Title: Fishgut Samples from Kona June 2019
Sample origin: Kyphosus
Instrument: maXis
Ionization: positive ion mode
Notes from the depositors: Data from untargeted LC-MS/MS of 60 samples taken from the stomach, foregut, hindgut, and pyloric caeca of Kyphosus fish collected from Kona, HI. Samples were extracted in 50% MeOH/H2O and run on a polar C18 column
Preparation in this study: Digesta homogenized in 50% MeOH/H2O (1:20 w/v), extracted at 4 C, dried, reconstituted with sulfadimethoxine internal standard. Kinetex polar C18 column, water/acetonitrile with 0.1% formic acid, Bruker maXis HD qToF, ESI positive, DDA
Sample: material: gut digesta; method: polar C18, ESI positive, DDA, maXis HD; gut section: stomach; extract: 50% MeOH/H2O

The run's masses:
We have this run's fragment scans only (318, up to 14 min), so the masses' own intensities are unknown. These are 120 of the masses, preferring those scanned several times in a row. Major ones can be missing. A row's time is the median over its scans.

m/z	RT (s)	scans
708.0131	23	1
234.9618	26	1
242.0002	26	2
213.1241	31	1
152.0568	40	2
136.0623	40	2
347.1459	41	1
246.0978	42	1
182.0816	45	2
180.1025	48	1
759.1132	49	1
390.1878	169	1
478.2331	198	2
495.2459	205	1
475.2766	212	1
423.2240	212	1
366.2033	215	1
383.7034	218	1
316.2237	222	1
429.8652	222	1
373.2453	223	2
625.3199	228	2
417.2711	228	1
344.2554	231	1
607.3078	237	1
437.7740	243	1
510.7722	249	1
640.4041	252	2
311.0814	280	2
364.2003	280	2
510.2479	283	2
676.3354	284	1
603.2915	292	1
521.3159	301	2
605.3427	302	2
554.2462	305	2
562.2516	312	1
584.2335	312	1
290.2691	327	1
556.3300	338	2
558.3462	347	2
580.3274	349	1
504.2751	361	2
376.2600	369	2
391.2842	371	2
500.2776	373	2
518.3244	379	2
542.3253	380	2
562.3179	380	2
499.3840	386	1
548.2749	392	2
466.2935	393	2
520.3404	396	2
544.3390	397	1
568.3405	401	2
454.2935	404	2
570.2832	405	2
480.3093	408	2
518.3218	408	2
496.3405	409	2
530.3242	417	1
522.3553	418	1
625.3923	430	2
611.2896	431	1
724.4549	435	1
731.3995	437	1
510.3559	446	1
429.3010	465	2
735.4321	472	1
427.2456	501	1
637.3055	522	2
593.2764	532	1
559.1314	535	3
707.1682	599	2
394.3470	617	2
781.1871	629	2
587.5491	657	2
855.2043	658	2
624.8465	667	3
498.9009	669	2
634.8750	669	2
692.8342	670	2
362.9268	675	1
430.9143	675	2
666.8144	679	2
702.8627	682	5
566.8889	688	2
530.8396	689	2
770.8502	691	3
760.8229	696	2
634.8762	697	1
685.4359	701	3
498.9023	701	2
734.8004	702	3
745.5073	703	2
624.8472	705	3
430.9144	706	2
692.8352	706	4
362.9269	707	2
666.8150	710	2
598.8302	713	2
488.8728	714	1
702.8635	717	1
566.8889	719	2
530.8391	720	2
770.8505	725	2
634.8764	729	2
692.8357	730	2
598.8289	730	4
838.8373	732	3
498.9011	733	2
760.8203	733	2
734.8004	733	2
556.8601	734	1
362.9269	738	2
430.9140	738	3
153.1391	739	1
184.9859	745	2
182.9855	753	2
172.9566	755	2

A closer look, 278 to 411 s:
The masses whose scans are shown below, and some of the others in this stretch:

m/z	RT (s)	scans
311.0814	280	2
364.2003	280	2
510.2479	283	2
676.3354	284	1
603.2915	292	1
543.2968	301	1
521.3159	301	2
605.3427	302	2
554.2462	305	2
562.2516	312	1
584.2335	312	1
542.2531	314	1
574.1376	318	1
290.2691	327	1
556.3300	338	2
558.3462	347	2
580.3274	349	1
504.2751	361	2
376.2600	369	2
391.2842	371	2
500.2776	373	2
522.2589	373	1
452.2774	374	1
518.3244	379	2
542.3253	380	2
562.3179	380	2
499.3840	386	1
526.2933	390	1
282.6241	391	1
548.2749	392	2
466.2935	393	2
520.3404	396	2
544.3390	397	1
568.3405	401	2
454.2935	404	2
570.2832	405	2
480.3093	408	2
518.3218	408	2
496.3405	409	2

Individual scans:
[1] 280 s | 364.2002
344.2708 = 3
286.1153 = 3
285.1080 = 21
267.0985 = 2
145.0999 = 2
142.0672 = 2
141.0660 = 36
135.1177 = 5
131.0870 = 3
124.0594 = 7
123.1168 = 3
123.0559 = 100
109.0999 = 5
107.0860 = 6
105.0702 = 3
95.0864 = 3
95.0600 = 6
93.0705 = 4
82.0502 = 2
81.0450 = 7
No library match. Formula: undetermined. Low-mass fragments fit 141.0660 C6H9N2O2+, 123.0559 C6H7N2O+, 107.0860 C8H11+, 95.0600 C5H7N2+, 81.0450 C4H5N2+.

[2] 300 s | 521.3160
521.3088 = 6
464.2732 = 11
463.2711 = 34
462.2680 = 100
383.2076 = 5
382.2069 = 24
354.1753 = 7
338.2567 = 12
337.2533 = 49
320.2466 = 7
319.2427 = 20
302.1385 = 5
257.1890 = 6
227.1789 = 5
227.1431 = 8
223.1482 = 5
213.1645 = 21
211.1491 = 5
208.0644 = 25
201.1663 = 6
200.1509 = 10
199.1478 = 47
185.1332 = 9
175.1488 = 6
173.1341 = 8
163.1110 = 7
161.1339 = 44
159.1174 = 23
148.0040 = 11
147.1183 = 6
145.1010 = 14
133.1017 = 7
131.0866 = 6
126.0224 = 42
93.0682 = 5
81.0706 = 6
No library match. Formula: undetermined. Low-mass fragments fit 159.1174 C12H15+, 145.1010 C11H13+, 133.1017 C10H13+, 81.0706 C6H9+.

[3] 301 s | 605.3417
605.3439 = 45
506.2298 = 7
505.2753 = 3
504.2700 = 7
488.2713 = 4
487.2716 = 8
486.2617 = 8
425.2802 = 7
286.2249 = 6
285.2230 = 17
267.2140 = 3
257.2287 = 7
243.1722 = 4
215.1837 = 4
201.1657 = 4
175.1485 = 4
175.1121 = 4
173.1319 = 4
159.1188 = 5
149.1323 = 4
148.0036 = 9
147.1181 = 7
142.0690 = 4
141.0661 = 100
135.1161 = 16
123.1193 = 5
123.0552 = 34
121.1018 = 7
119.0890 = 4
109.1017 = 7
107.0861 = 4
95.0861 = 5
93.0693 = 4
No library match. Formula: undetermined. Low-mass fragments fit 141.0661 C6H9N2O2+, 121.1018 C9H13+, 109.1017 C8H13+, 95.0861 C7H11+.

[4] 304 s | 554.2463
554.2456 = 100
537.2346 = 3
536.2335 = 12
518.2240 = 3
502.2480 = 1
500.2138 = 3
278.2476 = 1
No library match. Ranked ion formulas (unconfirmed): C23H40NO14+, score 0.84. If right, neutral C23H39NO14, [M+H]+. Assuming C23H40NO14+: fragment formulas: 536.2335 C23H38NO13+, 518.2240 C23H36NO12+, 500.2138 C23H34NO11+, 278.2476 C18H32NO+. Mass differences fit 2 H2O to 518.2240, 3 H2O to 500.2138.

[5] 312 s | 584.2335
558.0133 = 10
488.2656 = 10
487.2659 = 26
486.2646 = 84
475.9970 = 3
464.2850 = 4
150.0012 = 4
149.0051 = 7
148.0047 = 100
Best ion formula, uncertain: C26H43NNaO8S2+. Likely class: Steroids and steroid derivatives.
Fragment ions: m/z 148.0047 C2H7NNaO3S+ | m/z 486.2646 C26H41NNaO4S+ (loss of H2O4S)

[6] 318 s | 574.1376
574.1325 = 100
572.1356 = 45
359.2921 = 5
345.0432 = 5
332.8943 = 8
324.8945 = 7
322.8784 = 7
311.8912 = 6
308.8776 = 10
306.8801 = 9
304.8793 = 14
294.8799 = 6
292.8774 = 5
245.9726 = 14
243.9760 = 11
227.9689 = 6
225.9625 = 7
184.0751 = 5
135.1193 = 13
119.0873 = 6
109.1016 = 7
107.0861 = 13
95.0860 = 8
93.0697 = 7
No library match. Formula: undetermined. Low-mass fragments fit 109.1016 C8H13+, 107.0861 C8H11+, 95.0860 C7H11+, 93.0697 C7H9+.

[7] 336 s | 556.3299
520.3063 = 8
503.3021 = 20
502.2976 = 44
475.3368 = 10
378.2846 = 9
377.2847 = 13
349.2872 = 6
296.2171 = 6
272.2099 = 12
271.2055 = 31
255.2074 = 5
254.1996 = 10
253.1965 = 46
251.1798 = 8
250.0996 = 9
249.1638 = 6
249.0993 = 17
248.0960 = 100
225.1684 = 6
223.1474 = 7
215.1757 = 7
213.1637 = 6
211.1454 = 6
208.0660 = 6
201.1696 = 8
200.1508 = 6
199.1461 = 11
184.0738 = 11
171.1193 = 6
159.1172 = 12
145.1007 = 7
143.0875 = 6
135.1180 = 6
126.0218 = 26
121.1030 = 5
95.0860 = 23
Composition C29H50NO7S+; not identified further. Likely class: Steroids and steroid derivatives.
Fragment ions: m/z 95.0860 C7H11+ | m/z 126.0218 C2H8NO3S+ | m/z 135.1180 C10H15+ | m/z 145.1007 C11H13+ | m/z 159.1172 C12H15+ | m/z 213.1637 C16H21+ | m/z 223.1474 C17H19+ | m/z 225.1684 C14H25S+ | m/z 248.0960 C10H18NO4S+ | m/z 249.1638 C19H21+ | m/z 251.1798 C19H23+ | m/z 253.1965 C19H25+ | m/z 271.2055 C19H27O+ | m/z 377.2847 C27H37O+ | m/z 502.2976 C29H44NO4S+ (loss of 3 H2O)
Chance of each structure for C29H51NO8S [M+H-H2O]+: CC(CCC(O)C(C)C1C(O)CC2C3C(O)CC4CC(O)CCC4(C)C3CCC21C)C(=O)NCCS(=O)(=O)O (in silico): 13% | not listed: 87%

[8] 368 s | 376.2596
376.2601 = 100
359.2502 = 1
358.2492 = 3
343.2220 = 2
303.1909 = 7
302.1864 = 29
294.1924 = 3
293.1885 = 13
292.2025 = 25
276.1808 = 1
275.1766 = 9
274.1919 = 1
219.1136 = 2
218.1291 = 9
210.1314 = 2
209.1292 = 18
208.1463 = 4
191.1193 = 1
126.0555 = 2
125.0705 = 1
Composition C21H34N3O3+; not identified further. Likely class: Benzene and substituted derivatives.
Fragment ions: m/z 125.0705 C6H9N2O+ | m/z 126.0555 C6H8NO2+ | m/z 208.1463 C13H20O2+• | m/z 209.1292 C11H17N2O2+ | m/z 218.1291 C12H16N3O+ | m/z 219.1136 C12H15N2O2+ | m/z 275.1766 C16H23N2O2+ | m/z 292.2025 C16H26N3O2+ (loss of C5H8O) | m/z 293.1885 C19H23N3+• | m/z 302.1864 C17H24N3O2+ (loss of C4H10O) | m/z 358.2492 C21H32N3O2+ (loss of H2O) | m/z 376.2601 C21H34N3O3+ (precursor)

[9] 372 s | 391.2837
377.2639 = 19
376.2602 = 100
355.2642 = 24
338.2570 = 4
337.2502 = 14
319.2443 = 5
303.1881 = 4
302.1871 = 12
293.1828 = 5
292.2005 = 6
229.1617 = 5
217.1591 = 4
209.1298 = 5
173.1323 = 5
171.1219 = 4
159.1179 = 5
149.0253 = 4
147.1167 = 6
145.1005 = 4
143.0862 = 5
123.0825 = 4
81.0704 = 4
Composition C24H39O4+; not identified further. Likely class: Steroids and steroid derivatives.
Fragment ions: m/z 143.0862 C11H11+ | m/z 147.1167 C11H15+ | m/z 159.1179 C12H15+ | m/z 173.1323 C13H17+ | m/z 217.1591 C15H21O+ | m/z 302.1871 C19H26O3+• | m/z 355.2642 C24H35O2+ (loss of 2 H2O) | m/z 376.2602 C23H36O4+•
Chance of each structure: Apocholic acid, CC(CCC(=O)O)C1CCC2=C3CCC4CC(O)CCC4(C)C3CC(O)C21C as [M+H]+: 28% | Muricholic acid, CC(CCC(=O)O)C1CCC2C3C(O)C(O)C4CC(O)CCC4(C)C3CCC12C as [M+H-H2O]+: 4% | CC(CCC(=O)O)C1CCC2C3CC(=O)C4CC(O)CCC4(C)C3CCC12C as [M+H]+: 3% | not listed: 65%

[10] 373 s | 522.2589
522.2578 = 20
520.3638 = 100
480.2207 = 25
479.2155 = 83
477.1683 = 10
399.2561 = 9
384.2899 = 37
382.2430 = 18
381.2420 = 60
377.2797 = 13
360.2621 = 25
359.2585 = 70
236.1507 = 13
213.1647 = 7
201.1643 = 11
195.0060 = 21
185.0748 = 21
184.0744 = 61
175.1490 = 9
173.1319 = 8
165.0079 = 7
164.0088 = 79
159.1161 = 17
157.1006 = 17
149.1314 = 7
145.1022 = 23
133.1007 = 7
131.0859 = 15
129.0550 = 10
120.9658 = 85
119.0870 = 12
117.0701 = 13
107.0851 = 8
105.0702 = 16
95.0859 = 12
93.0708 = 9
Composition C25H42NNaO7P+; not identified further. Likely class: Glycerophospholipids.
Fragment ions: m/z 93.0708 C7H9+ | m/z 95.0859 C7H11+ | m/z 105.0702 C8H9+ | m/z 107.0851 C8H11+ | m/z 117.0701 C9H9+ | m/z 129.0550 C6H9O3+ | m/z 131.0859 C10H11+ | m/z 133.1007 C10H13+ | m/z 145.1022 C11H13+ | m/z 157.1006 C12H13+ | m/z 164.0088 C2H8NNaO4P+ | m/z 173.1319 C13H17+ | m/z 175.1490 C13H19+ | m/z 201.1643 C15H21+ | m/z 213.1647 C16H21+ | m/z 359.2585 C23H35O3+ | m/z 384.2899 C23H39NNaO2+ | m/z 479.2155 C23H37NaO7P+ (loss of C2H5N) | m/z 522.2578 C25H42NNaO7P+ (precursor)

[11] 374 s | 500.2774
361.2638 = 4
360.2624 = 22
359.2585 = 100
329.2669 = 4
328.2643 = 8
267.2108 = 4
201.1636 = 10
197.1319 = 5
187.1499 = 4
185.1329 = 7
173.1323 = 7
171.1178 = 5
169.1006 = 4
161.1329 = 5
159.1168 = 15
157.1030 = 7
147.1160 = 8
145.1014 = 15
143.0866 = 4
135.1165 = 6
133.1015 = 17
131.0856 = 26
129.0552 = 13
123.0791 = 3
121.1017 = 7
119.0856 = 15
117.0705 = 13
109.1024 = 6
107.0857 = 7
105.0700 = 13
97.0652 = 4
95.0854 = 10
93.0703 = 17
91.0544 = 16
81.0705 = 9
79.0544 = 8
Lipid: LPE 20:5 (C25H42NO7P, [M+H]+). The chain is known only by its carbons and double bonds.
Fragment ions: m/z 79.0544 C6H7+ | m/z 81.0705 C6H9+ | m/z 91.0544 C7H7+ | m/z 93.0703 C7H9+ | m/z 95.0854 C7H11+ | m/z 105.0700 C8H9+ | m/z 107.0857 C8H11+ | m/z 117.0705 C9H9+ | m/z 119.0856 C9H11+ | m/z 121.1017 C9H13+ | m/z 129.0552 C6H9O3+ | m/z 131.0856 C10H11+ | m/z 133.1015 C10H13+ | m/z 135.1165 C10H15+ | m/z 145.1014 C11H13+ | m/z 159.1168 C12H15+ | m/z 161.1329 C12H17+ | m/z 171.1178 C13H15+ | m/z 173.1323 C13H17+ | m/z 185.1329 C14H17+ | m/z 197.1319 C15H17+ | m/z 201.1636 C15H21+ | m/z 267.2108 C20H27+ | m/z 328.2643 C22H34NO+ | m/z 359.2585 C23H35O3+

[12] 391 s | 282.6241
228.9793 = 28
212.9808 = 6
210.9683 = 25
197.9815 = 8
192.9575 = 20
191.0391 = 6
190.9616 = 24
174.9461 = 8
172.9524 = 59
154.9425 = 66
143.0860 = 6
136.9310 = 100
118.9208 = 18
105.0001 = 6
Reads as inorganic or metal-containing ion.

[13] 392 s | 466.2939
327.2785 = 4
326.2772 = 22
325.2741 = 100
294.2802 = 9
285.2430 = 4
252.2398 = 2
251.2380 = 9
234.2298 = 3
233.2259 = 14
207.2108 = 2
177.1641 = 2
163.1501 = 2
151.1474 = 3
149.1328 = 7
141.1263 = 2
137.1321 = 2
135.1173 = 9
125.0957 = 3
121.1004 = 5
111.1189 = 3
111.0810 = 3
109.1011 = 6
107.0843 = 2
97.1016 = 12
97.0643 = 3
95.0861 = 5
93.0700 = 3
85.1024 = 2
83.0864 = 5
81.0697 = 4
Level 3: LPE 17:1 | C22H44NO7P | [M+H]+.
Fragment ions: m/z 81.0697 C6H9+ | m/z 83.0864 C6H11+ | m/z 95.0861 C7H11+ | m/z 97.1016 C7H13+ | m/z 109.1011 C8H13+ | m/z 135.1173 C10H15+ | m/z 149.1328 C11H17+ | m/z 233.2259 C17H29+ | m/z 251.2380 C17H31O+ | m/z 294.2802 C19H36NO+ | m/z 325.2741 C20H37O3+

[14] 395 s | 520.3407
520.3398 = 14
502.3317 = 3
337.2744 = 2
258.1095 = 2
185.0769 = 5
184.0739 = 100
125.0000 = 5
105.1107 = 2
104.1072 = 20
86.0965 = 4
Lipid: LPC 18:2 (C26H50NO7P, [M+H]+).
Fragment ions: m/z 86.0965 C5H12N+ | m/z 104.1072 C5H14NO+ | m/z 125.0000 C2H6O4P+ | m/z 184.0739 C5H15NO4P+ | m/z 520.3398 C26H51NO7P+ (precursor)

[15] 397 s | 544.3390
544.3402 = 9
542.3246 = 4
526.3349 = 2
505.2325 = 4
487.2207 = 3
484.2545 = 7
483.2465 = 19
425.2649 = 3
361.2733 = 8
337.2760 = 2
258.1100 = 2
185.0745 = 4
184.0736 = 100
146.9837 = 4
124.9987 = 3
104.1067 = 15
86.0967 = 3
Probably LPC 20:4, C28H50NO7P, as [M+H]+.
Fragment ions: m/z 104.1067 C5H14NO+ | m/z 184.0736 C5H15NO4P+ | m/z 361.2733 C23H37O3+ | m/z 544.3402 C28H51NO7P+ (precursor)

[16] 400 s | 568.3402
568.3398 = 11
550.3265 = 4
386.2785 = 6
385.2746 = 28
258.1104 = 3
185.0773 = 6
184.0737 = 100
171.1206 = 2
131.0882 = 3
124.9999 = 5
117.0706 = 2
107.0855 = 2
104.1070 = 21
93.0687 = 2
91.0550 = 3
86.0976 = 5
Fragments are those of a lysophosphatidylcholine. Mass fits LPC 22:6, C30H50NO7P, as [M+H]+.
Fragment ions: m/z 104.1070 C5H14NO+ | m/z 124.9999 C2H6O4P+ | m/z 184.0737 C5H15NO4P+ | m/z 385.2746 C25H37O3+ | m/z 568.3398 C30H51NO7P+ (precursor)

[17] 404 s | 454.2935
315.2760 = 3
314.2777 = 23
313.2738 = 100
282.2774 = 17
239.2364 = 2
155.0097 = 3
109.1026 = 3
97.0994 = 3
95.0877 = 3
Level 3: LPE 16:0 | C21H44NO7P | [M+H]+.
Fragment ions: m/z 313.2738 C19H37O3+

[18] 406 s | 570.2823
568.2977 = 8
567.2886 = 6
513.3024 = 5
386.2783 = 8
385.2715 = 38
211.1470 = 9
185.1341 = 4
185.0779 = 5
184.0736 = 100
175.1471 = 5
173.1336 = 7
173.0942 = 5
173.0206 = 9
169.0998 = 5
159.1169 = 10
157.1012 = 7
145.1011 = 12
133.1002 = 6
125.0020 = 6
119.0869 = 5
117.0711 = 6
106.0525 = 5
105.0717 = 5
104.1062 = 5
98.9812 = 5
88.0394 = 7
Probably LPS 22:6, C28H44NO9P, as [M+H]+.
Fragment ions: m/z 88.0394 C3H6NO2+ | m/z 104.1062 C5H14NO+ | m/z 117.0711 C9H9+ | m/z 145.1011 C11H13+ | m/z 157.1012 C12H13+ | m/z 159.1169 C12H15+ | m/z 169.0998 C6H18O3P+ | m/z 173.0206 C3H10O6P+ | m/z 173.1336 C13H17+ | m/z 184.0736 C5H15NO4P+ | m/z 211.1470 C9H24O3P+

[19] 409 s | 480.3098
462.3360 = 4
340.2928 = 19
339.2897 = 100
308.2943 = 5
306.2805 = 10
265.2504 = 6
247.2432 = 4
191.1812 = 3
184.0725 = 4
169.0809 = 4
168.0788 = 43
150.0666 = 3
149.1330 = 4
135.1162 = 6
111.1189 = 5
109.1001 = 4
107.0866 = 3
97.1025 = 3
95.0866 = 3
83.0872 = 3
Level 3: LPE 18:1 | C23H46NO7P | [M+H]+. Double-bond position and branching are not determined.
Fragment ions: m/z 135.1162 C10H15+ | m/z 149.1330 C11H17+ | m/z 168.0788 C5H15NO3P+ | m/z 247.2432 C18H31+ | m/z 306.2805 C20H36NO+ | m/z 308.2943 C20H38NO+ | m/z 339.2897 C21H39O3+

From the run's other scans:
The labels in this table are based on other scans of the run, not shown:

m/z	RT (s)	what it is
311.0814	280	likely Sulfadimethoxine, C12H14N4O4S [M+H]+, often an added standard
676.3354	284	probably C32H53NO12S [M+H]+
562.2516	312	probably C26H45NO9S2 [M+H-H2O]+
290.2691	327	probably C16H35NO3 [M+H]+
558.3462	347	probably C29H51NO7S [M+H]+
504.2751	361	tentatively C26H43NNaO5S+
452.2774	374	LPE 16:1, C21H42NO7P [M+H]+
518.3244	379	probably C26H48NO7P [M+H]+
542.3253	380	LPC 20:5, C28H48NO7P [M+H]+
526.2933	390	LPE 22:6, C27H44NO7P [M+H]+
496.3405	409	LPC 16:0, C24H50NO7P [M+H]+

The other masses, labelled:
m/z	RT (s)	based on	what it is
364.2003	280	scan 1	unlabelled
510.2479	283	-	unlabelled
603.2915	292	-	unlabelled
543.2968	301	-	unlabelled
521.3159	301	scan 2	unlabelled
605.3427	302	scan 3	unlabelled
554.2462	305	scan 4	unlabelled
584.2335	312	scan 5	tentatively C26H43NNaO8S2+
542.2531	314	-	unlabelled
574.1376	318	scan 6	unlabelled
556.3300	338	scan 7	C29H50NO7S+
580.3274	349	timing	probably [M+Na]+ of the molecule that gives 558.3462 (C29H51NO7S)
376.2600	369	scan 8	C21H34N3O3+
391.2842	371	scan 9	C24H39O4+
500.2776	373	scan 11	LPE 20:5, C25H42NO7P [M+H]+
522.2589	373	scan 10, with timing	probably [M+Na]+ of the molecule that gives 500.2776 (LPE 20:5)
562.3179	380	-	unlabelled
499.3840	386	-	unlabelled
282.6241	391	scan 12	probably an inorganic or metal-containing ion
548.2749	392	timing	probably [M+Na]+ of the molecule that gives 526.2933 (LPE 22:6)
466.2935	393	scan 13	LPE 17:1, C22H44NO7P [M+H]+
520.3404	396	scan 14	LPC 18:2, C26H50NO7P [M+H]+
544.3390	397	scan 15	likely LPC 20:4, C28H50NO7P [M+H]+
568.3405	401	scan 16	LPC 22:6, C30H50NO7P [M+H]+
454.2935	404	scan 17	LPE 16:0, C21H44NO7P [M+H]+
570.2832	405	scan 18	likely LPS 22:6, C28H44NO9P [M+H]+
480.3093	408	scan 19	LPE 18:1, C23H46NO7P [M+H]+
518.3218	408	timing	probably [M+Na]+ of the molecule that gives 496.3405 (LPC 16:0)

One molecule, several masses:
- At 347 s, 2 masses probably come from one molecule, C29H51NO7S: 558.3462 [M+H]+ and 580.3274 [M+Na]+.
- At 373 s, 2 masses probably come from one molecule, LPE 20:5 (C25H42NO7P): 500.2776 [M+H]+ and 522.2589 [M+Na]+.
- At 390 s, 2 masses probably come from one molecule, LPE 22:6 (C27H44NO7P): 526.2933 [M+H]+ and 548.2749 [M+Na]+.
- At 409 s, 2 masses probably come from one molecule, LPC 16:0 (C24H50NO7P): 496.3405 [M+H]+ and 518.3218 [M+Na]+.